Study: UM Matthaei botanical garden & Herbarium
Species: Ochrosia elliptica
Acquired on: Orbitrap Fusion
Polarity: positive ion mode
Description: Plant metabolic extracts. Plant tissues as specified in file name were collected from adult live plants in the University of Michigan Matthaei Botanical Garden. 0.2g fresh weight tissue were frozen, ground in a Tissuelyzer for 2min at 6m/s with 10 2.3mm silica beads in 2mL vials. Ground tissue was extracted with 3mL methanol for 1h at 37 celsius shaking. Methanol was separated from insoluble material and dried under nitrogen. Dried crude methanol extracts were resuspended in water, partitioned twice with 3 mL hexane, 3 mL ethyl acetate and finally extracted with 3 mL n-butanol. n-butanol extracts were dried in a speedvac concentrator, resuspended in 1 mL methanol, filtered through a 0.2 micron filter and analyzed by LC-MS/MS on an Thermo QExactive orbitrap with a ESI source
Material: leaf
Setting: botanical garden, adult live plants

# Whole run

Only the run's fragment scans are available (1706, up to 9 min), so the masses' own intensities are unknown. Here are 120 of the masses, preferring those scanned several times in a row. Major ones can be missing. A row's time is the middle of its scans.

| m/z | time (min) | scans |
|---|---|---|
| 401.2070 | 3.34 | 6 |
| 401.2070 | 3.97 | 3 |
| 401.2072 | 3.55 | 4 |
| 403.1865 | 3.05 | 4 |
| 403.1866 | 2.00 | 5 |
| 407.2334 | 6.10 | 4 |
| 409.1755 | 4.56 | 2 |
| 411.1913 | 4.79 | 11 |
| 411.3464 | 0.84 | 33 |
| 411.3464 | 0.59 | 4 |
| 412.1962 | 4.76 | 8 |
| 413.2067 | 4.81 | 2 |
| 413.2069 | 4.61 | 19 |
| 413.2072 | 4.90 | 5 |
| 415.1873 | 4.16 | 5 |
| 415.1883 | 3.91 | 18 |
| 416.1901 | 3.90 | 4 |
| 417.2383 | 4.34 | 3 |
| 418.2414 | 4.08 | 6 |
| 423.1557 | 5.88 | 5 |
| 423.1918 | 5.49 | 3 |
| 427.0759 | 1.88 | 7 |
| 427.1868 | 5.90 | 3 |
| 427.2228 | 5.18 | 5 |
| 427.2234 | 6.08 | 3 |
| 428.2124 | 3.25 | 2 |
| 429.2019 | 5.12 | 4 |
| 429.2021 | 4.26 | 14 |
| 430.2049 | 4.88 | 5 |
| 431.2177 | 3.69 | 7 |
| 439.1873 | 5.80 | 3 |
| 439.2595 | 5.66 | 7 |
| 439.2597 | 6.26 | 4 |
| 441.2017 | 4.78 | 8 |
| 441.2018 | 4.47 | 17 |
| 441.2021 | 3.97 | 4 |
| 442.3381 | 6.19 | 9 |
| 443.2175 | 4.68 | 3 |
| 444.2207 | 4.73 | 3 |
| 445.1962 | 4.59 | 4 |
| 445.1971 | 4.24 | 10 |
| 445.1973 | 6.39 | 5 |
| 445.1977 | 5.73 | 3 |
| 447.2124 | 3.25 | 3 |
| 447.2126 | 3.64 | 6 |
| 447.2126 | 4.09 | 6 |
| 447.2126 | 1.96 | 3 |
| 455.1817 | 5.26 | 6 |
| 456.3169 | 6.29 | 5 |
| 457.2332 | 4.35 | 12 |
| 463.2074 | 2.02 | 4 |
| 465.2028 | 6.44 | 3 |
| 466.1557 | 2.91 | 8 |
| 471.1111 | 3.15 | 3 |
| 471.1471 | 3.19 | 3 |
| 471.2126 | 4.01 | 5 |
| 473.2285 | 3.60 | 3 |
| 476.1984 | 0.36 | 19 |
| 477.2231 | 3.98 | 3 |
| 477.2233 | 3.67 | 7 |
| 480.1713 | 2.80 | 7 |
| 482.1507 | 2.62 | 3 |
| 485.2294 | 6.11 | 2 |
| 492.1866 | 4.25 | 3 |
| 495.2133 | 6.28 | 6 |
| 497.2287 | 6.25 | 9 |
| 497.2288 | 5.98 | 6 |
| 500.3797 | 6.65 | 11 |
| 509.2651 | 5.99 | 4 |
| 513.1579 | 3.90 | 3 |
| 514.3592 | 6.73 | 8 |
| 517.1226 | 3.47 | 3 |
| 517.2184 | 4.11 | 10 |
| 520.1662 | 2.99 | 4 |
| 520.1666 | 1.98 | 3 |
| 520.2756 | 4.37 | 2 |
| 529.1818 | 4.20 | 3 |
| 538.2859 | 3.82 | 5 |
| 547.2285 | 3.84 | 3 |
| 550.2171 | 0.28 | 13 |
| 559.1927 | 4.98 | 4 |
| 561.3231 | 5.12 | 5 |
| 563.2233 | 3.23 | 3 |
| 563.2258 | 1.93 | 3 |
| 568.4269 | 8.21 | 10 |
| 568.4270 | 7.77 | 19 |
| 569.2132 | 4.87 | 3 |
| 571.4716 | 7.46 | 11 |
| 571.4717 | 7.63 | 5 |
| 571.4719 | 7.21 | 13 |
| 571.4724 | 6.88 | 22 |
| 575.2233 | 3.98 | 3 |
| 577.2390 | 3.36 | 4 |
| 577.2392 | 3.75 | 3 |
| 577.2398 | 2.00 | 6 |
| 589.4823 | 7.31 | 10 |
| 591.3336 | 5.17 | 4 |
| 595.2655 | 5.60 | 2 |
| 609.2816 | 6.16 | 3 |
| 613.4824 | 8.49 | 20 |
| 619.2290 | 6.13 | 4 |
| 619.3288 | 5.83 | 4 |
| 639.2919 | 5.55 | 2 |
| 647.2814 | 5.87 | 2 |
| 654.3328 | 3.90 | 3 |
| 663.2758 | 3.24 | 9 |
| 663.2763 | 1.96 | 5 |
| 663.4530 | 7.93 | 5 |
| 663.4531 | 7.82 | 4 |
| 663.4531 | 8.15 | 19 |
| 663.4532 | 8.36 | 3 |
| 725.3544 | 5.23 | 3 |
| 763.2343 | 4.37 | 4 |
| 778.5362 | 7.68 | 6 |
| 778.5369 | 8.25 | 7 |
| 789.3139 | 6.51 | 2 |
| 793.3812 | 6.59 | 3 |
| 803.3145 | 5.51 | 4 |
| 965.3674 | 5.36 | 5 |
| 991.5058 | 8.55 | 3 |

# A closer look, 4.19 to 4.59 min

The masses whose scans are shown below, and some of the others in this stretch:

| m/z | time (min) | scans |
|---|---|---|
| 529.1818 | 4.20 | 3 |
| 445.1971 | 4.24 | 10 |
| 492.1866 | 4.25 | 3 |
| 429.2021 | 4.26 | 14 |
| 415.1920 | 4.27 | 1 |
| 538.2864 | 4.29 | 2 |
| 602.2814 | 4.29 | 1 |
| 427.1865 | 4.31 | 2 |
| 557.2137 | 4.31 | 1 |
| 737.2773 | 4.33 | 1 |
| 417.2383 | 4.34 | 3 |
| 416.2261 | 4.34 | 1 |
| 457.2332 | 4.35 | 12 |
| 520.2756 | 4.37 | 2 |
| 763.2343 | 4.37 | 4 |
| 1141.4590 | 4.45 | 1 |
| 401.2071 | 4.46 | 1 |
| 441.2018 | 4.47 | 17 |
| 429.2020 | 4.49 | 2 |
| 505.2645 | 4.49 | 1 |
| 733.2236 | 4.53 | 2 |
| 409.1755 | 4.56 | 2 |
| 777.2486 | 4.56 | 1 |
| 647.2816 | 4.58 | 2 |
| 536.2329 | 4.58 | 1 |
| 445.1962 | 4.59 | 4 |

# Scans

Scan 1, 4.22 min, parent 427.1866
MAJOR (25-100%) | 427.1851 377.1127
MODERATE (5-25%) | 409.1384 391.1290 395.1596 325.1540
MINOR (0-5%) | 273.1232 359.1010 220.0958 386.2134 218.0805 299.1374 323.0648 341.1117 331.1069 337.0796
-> Best ion formula, uncertain: C23H27N2O6+. A better scan would help confirm this.

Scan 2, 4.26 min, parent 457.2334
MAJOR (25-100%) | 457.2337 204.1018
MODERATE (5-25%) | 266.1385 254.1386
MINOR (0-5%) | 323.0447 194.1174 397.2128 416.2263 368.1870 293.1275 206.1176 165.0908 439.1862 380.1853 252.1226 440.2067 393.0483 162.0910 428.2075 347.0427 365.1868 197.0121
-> Likely formula C25H32N2O6 ([M+H]+, ion C25H33N2O6+).
Candidates for C25H32N2O6 [M+H]+, with the chance of each: O-monoacetylseredine, COC(=O)C1C(OC(C)=O)CCC2CN3CCc4c([nH]c5cc(OC)c(OC)cc45)C3CC21 (in silico) (14%); other (86%)
Annotated peaks: m/z 194.1174 C11H16NO2+; m/z 204.1018 C12H14NO2+; m/z 254.1386 C13H20NO4+; m/z 266.1385 C14H20NO4+ (loss of C11H13NO2); m/z 293.1275 C18H17N2O2+ (loss of C7H16O4); m/z 368.1870 C22H26NO4+ (loss of C3H7NO2); m/z 397.2128 C23H29N2O4+ (loss of C2H4O2); m/z 457.2337 C25H33N2O6+ precursor

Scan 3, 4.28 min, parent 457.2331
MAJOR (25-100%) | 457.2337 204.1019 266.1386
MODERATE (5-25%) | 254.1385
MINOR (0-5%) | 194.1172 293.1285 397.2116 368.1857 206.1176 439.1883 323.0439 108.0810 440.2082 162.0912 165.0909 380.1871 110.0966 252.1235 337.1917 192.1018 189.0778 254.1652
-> Likely formula C25H32N2O6 ([M+H]+, ion C25H33N2O6+). Likely class: Yohimbine alkaloids.
Candidates for C25H32N2O6 [M+H]+, with the chance of each: O-monoacetylseredine, COC(=O)C1C(OC(C)=O)CCC2CN3CCc4c([nH]c5cc(OC)c(OC)cc45)C3CC21 (in silico) (14%); other (86%)
Annotated peaks: m/z 194.1172 C11H16NO2+; m/z 204.1019 C12H14NO2+; m/z 254.1385 C13H20NO4+; m/z 266.1386 C14H20NO4+ (loss of C11H13NO2); m/z 293.1285 C18H17N2O2+ (loss of C7H16O4); m/z 397.2116 C23H29N2O4+ (loss of C2H4O2); m/z 457.2337 C25H33N2O6+ precursor

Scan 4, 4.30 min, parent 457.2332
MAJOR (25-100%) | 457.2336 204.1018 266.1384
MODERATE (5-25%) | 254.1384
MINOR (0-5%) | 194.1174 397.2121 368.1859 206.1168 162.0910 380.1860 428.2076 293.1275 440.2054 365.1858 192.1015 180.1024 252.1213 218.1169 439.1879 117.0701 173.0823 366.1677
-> Likely formula C25H32N2O6 ([M+H]+, ion C25H33N2O6+). Likely class: Yohimbine alkaloids.
Candidates for C25H32N2O6 [M+H]+, with the chance of each: O-monoacetylseredine, COC(=O)C1C(OC(C)=O)CCC2CN3CCc4c([nH]c5cc(OC)c(OC)cc45)C3CC21 (in silico) (14%); other (86%)
Annotated peaks: m/z 194.1174 C11H16NO2+; m/z 204.1018 C12H14NO2+; m/z 254.1384 C13H20NO4+; m/z 266.1384 C14H20NO4+ (loss of C11H13NO2); m/z 397.2121 C23H29N2O4+ (loss of C2H4O2); m/z 457.2336 C25H33N2O6+ precursor

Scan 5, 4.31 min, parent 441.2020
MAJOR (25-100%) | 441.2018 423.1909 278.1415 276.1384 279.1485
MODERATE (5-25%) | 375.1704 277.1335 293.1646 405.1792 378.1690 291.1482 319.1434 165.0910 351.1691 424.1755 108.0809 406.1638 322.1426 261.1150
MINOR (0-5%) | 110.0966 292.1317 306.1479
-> The ion is C24H29N2O6+.
Annotated peaks: m/z 108.0809 C7H10N+; m/z 110.0966 C7H12N+; m/z 165.0910 C10H13O2+; m/z 276.1384 C19H18NO+ (loss of C5H11NO5); m/z 277.1335 C18H17N2O+ (loss of C6H12O5); m/z 278.1415 C18H18N2O+•; m/z 279.1485 C18H19N2O+ (loss of C6H10O5); m/z 291.1482 C19H19N2O+ (loss of C5H10O5); m/z 293.1646 C19H21N2O+ (loss of C5H8O5); m/z 306.1479 C20H20NO2+ (loss of C4H9NO4); m/z 319.1434 C20H19N2O2+ (loss of C4H10O4); m/z 322.1426 C20H20NO3+ (loss of C4H9NO3); m/z 351.1691 C21H23N2O3+ (loss of C3H6O3); m/z 375.1704 C23H23N2O3+; m/z 378.1690 C23H24NO4+ (loss of CH5NO2); m/z 405.1792 C24H25N2O4+ (loss of 2 H2O); m/z 406.1638 C24H24NO5+ (loss of H2O + NH3); m/z 423.1909 C24H27N2O5+ (loss of H2O); m/z 424.1755 C24H26NO6+ (loss of NH3); m/z 441.2018 C24H29N2O6+ precursor

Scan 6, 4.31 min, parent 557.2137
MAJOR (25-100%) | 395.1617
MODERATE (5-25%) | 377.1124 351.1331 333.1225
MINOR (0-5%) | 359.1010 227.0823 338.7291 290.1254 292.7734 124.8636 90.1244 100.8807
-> Best ion formula, uncertain: C25H37N2O10S+. Another ion of the same compound would help confirm this.
Annotated peaks: m/z 333.1225 C11H25O9S+; m/z 395.1617 C22H23N2O5+

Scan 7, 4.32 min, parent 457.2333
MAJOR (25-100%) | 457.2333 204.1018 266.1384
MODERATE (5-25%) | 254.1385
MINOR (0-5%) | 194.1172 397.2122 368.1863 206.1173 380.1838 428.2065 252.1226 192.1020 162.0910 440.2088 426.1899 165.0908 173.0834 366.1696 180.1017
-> Likely formula C25H32N2O6 ([M+H]+, ion C25H33N2O6+). Likely class: Yohimbine alkaloids.
Candidates for C25H32N2O6 [M+H]+, with the chance of each: O-monoacetylseredine, COC(=O)C1C(OC(C)=O)CCC2CN3CCc4c([nH]c5cc(OC)c(OC)cc45)C3CC21 (in silico) (14%); other (86%)
Annotated peaks: m/z 194.1172 C11H16NO2+; m/z 204.1018 C12H14NO2+; m/z 254.1385 C13H20NO4+; m/z 266.1384 C14H20NO4+ (loss of C11H13NO2); m/z 397.2122 C23H29N2O4+ (loss of C2H4O2); m/z 457.2333 C25H33N2O6+ precursor

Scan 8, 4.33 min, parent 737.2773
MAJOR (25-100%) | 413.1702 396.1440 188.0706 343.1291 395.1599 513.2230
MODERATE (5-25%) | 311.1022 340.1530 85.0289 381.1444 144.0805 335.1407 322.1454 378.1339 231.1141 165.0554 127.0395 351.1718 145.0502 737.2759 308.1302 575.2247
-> Losses from the precursor: C12H20O10 to 413.1702. Low-mass fragments fit 144.0805 C10H10N+, 127.0395 C6H7O3+, 85.0289 C4H5O2+. Tentative formulas, best first: C34H45N2O16+, score 0.22.

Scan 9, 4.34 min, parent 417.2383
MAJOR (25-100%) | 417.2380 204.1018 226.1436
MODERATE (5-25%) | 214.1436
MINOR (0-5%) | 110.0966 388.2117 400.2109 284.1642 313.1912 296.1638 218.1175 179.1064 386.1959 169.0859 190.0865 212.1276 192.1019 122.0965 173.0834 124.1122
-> Likely formula C23H32N2O5 ([M+H]+, ion C23H33N2O5+). Likely class: Corynanthean-type alkaloids.
Candidates for C23H32N2O5 [M+H]+, with the chance of each: CCC1CN2CCc3c([nH]c4cc(OC)c(OC)cc34)C2CC1C(CO)C(=O)OC (in silico) (15%); other (85%)
Annotated peaks: m/z 110.0966 C7H12N+; m/z 204.1018 C12H14NO2+; m/z 214.1436 C11H20NO3+; m/z 226.1436 C12H20NO3+ (loss of C11H13NO2); m/z 388.2117 C22H30NO5+ (loss of CH3N); m/z 400.2109 C23H30NO5+ (loss of NH3); m/z 417.2380 C23H33N2O5+ precursor

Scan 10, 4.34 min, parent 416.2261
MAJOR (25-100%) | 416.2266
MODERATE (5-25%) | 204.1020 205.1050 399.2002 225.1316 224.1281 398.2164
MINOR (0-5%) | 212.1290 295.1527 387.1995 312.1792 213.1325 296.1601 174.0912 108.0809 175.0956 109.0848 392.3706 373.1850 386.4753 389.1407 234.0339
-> The ion is C23H31N2O5+. The selected precursor is its M+1 isotope peak.

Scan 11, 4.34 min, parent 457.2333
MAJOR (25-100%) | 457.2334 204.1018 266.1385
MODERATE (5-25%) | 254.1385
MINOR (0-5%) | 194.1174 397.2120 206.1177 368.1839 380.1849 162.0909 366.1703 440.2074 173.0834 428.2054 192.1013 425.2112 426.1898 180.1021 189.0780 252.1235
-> Likely formula C25H32N2O6 ([M+H]+, ion C25H33N2O6+).
Candidates for C25H32N2O6 [M+H]+, with the chance of each: O-monoacetylseredine, COC(=O)C1C(OC(C)=O)CCC2CN3CCc4c([nH]c5cc(OC)c(OC)cc45)C3CC21 (in silico) (14%); other (86%)
Annotated peaks: m/z 194.1174 C11H16NO2+; m/z 204.1018 C12H14NO2+; m/z 206.1177 C12H16NO2+; m/z 254.1385 C13H20NO4+; m/z 266.1385 C14H20NO4+ (loss of C11H13NO2); m/z 397.2120 C23H29N2O4+ (loss of C2H4O2); m/z 457.2334 C25H33N2O6+ precursor

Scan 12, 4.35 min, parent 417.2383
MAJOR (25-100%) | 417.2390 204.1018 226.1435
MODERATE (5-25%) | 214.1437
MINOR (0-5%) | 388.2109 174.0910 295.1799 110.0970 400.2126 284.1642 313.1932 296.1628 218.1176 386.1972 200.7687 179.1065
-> Likely formula C23H32N2O5 ([M+H]+, ion C23H33N2O5+). Likely class: Corynanthean-type alkaloids.
Candidates for C23H32N2O5 [M+H]+, with the chance of each: CCC1CN2CCc3c([nH]c4cc(OC)c(OC)cc34)C2CC1C(CO)C(=O)OC (in silico) (15%); other (85%)
Annotated peaks: m/z 110.0970 C7H12N+; m/z 174.0910 C11H12NO+; m/z 204.1018 C12H14NO2+; m/z 214.1437 C11H20NO3+; m/z 226.1435 C12H20NO3+ (loss of C11H13NO2); m/z 284.1642 C18H22NO2+ (loss of C5H11NO3); m/z 295.1799 C19H23N2O+ (loss of C4H10O4); m/z 388.2109 C22H30NO5+ (loss of CH3N); m/z 400.2126 C23H30NO5+ (loss of NH3); m/z 417.2390 C23H33N2O5+ precursor

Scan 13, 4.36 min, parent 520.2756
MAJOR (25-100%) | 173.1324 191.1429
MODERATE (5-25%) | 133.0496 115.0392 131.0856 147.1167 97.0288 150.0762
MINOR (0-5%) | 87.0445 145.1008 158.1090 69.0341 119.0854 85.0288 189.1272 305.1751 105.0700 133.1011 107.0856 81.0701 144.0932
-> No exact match. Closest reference: a known compound, CC(C=CC1(O)C(C)CC(=O)CC1(C)C)OC1OC(COC2OCC(O)C(O)C2O)C(O)C(O)C1O ([M+NH4]+ 538.2858), shifted by -18.0106 (-H2O). That gives C24H42NO11+. The formula is firmer than the structure.
Annotated peaks: m/z 69.0341 C4H5O+; m/z 81.0701 C6H9+; m/z 85.0288 C4H5O2+; m/z 87.0445 C4H7O2+; m/z 97.0288 C5H5O2+; m/z 107.0856 C8H11+; m/z 115.0392 C5H7O3+; m/z 119.0854 C9H11+; m/z 133.0496 C5H9O4+; m/z 133.1011 C10H13+; m/z 173.1324 C13H17+; m/z 191.1429 C13H19O+

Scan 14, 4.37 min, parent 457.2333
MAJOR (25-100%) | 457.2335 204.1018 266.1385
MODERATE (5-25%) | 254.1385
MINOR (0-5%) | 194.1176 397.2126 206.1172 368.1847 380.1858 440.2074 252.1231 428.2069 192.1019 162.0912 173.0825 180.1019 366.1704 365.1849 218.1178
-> Likely formula C25H32N2O6 ([M+H]+, ion C25H33N2O6+). Likely class: Yohimbine alkaloids.
Candidates for C25H32N2O6 [M+H]+, with the chance of each: O-monoacetylseredine, COC(=O)C1C(OC(C)=O)CCC2CN3CCc4c([nH]c5cc(OC)c(OC)cc45)C3CC21 (in silico) (14%); other (86%)
Annotated peaks: m/z 194.1176 C11H16NO2+; m/z 204.1018 C12H14NO2+; m/z 254.1385 C13H20NO4+; m/z 266.1385 C14H20NO4+ (loss of C11H13NO2); m/z 397.2126 C23H29N2O4+ (loss of C2H4O2); m/z 457.2335 C25H33N2O6+ precursor

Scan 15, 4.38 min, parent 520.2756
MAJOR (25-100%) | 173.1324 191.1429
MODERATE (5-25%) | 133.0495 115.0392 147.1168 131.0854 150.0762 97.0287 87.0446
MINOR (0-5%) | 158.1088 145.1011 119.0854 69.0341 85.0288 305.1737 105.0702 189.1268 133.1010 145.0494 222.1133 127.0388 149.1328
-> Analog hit: a known compound | CC(C=CC1(O)C(C)CC(=O)CC1(C)C)OC1OC(COC2OCC(O)C(O)C2O)C(O)C(O)C1O | [M+NH4]+ | delta -18.0106 | -H2O. Ion formula C24H42NO11+. The link is tentative.
Annotated peaks: m/z 69.0341 C4H5O+; m/z 85.0288 C4H5O2+; m/z 87.0446 C4H7O2+; m/z 97.0287 C5H5O2+; m/z 115.0392 C5H7O3+; m/z 119.0854 C9H11+; m/z 133.0495 C5H9O4+; m/z 133.1010 C10H13+; m/z 149.1328 C11H17+; m/z 173.1324 C13H17+; m/z 191.1429 C13H19O+

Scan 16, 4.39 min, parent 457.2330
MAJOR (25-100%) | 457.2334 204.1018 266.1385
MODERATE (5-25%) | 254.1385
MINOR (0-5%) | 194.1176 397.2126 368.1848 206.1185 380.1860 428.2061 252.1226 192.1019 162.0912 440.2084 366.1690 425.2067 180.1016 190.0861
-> Likely formula C25H32N2O6 ([M+H]+, ion C25H33N2O6+). Likely class: Yohimbine alkaloids.
Candidates for C25H32N2O6 [M+H]+, with the chance of each: O-monoacetylseredine, COC(=O)C1C(OC(C)=O)CCC2CN3CCc4c([nH]c5cc(OC)c(OC)cc45)C3CC21 (in silico) (14%); other (86%)
Annotated peaks: m/z 194.1176 C11H16NO2+; m/z 204.1018 C12H14NO2+; m/z 254.1385 C13H20NO4+; m/z 266.1385 C14H20NO4+ (loss of C11H13NO2); m/z 368.1848 C22H26NO4+ (loss of C3H7NO2); m/z 397.2126 C23H29N2O4+ (loss of C2H4O2); m/z 457.2334 C25H33N2O6+ precursor

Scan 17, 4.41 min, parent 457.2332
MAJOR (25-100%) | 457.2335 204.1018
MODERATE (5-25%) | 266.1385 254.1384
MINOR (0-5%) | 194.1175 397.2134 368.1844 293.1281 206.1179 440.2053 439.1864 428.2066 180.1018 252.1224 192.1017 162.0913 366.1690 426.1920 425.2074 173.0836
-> Likely formula C25H32N2O6 ([M+H]+, ion C25H33N2O6+). Likely class: Yohimbine alkaloids.
Candidates for C25H32N2O6 [M+H]+, with the chance of each: O-monoacetylseredine, COC(=O)C1C(OC(C)=O)CCC2CN3CCc4c([nH]c5cc(OC)c(OC)cc45)C3CC21 (in silico) (14%); other (86%)
Annotated peaks: m/z 194.1175 C11H16NO2+; m/z 204.1018 C12H14NO2+; m/z 254.1384 C13H20NO4+; m/z 266.1385 C14H20NO4+ (loss of C11H13NO2); m/z 293.1281 C18H17N2O2+ (loss of C7H16O4); m/z 368.1844 C22H26NO4+ (loss of C3H7NO2); m/z 397.2134 C23H29N2O4+ (loss of C2H4O2); m/z 457.2335 C25H33N2O6+ precursor

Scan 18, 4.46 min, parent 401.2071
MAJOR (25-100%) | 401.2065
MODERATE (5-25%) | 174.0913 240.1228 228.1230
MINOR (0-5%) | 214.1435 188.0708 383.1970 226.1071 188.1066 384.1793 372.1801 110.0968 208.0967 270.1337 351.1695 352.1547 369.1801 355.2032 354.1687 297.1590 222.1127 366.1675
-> Tentative: Reserpic acid (C22H28N2O5, [M+H]+), c1cc(OC)cc2[nH]c3c(c12)CCN1CC2CC(O)C(OC)C(C(=O)O)C2CC31, or a close isomer.
Annotated peaks: m/z 174.0913 C11H12NO+; m/z 188.1066 C12H14NO+; m/z 226.1071 C11H16NO4+ (loss of C11H13NO); m/z 228.1230 C11H18NO4+ (loss of C11H11NO); m/z 240.1228 C12H18NO4+ (loss of C10H11NO); m/z 372.1801 C21H26NO5+ (loss of CH3N); m/z 383.1970 C22H27N2O4+ (loss of H2O); m/z 384.1793 C22H26NO5+ (loss of NH3); m/z 401.2065 C22H29N2O5+ precursor

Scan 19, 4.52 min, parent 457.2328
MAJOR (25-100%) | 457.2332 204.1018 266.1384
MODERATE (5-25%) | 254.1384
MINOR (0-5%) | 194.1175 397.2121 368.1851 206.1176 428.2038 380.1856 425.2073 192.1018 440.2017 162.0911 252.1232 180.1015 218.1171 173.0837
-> Likely formula C25H32N2O6 ([M+H]+, ion C25H33N2O6+). Likely class: Yohimbine alkaloids.
Candidates for C25H32N2O6 [M+H]+, with the chance of each: O-monoacetylseredine, COC(=O)C1C(OC(C)=O)CCC2CN3CCc4c([nH]c5cc(OC)c(OC)cc45)C3CC21 (in silico) (14%); other (86%)
Annotated peaks: m/z 194.1175 C11H16NO2+; m/z 204.1018 C12H14NO2+; m/z 254.1384 C13H20NO4+; m/z 266.1384 C14H20NO4+ (loss of C11H13NO2); m/z 368.1851 C22H26NO4+ (loss of C3H7NO2); m/z 397.2121 C23H29N2O4+ (loss of C2H4O2); m/z 457.2332 C25H33N2O6+ precursor

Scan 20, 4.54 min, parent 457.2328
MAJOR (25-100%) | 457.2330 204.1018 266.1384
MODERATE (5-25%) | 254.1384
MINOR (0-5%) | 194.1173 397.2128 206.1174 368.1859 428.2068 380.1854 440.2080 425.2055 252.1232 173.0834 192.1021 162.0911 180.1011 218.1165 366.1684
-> Likely formula C25H32N2O6 ([M+H]+, ion C25H33N2O6+). Likely class: Yohimbine alkaloids.
Candidates for C25H32N2O6 [M+H]+, with the chance of each: O-monoacetylseredine, COC(=O)C1C(OC(C)=O)CCC2CN3CCc4c([nH]c5cc(OC)c(OC)cc45)C3CC21 (in silico) (14%); other (86%)
Annotated peaks: m/z 194.1173 C11H16NO2+; m/z 204.1018 C12H14NO2+; m/z 206.1174 C12H16NO2+; m/z 254.1384 C13H20NO4+; m/z 266.1384 C14H20NO4+ (loss of C11H13NO2); m/z 397.2128 C23H29N2O4+ (loss of C2H4O2); m/z 457.2330 C25H33N2O6+ precursor

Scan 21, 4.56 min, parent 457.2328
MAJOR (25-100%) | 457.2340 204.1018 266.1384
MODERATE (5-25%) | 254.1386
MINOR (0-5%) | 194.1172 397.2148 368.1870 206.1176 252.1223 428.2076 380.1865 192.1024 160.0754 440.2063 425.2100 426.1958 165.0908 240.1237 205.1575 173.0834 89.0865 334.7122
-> Likely formula C25H32N2O6 ([M+H]+, ion C25H33N2O6+). Likely class: Yohimbine alkaloids.
Candidates for C25H32N2O6 [M+H]+, with the chance of each: O-monoacetylseredine, COC(=O)C1C(OC(C)=O)CCC2CN3CCc4c([nH]c5cc(OC)c(OC)cc45)C3CC21 (in silico) (14%); other (86%)
Annotated peaks: m/z 194.1172 C11H16NO2+; m/z 204.1018 C12H14NO2+; m/z 254.1386 C13H20NO4+; m/z 266.1384 C14H20NO4+ (loss of C11H13NO2); m/z 457.2340 C25H33N2O6+ precursor

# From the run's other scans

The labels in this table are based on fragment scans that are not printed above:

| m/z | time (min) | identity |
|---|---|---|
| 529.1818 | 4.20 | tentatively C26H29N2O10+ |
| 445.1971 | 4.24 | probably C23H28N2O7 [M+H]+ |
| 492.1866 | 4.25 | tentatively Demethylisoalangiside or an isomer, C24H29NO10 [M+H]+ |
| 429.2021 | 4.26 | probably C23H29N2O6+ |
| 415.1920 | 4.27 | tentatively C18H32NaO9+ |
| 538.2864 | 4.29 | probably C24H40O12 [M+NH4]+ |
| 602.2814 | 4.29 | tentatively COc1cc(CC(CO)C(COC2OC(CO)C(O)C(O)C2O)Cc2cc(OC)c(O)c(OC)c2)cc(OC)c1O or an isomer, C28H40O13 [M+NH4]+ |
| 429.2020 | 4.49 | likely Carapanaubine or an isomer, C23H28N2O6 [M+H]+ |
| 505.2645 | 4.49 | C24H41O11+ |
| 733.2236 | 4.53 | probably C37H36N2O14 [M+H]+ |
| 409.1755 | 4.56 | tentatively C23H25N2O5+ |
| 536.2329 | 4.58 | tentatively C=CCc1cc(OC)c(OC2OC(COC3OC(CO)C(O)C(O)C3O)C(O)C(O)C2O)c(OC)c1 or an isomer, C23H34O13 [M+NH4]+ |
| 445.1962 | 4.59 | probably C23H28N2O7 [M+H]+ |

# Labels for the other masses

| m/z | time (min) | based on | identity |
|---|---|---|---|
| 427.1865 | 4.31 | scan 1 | tentatively C23H27N2O6+ |
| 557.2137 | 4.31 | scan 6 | tentatively C25H37N2O10S+ |
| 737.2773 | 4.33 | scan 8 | unassigned |
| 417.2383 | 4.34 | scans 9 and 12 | probably C23H32N2O5 [M+H]+ |
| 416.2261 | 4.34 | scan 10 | perhaps an isotope peak of C23H31N2O5+ |
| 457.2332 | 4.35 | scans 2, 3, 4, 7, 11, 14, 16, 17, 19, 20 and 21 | probably C25H32N2O6 [M+H]+ |
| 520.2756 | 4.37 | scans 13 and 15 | C24H42NO11+ |
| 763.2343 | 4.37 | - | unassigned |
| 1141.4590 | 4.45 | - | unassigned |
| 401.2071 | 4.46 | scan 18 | tentatively Reserpic acid or an isomer, C22H28N2O5 [M+H]+ |
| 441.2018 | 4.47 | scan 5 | C24H29N2O6+ |
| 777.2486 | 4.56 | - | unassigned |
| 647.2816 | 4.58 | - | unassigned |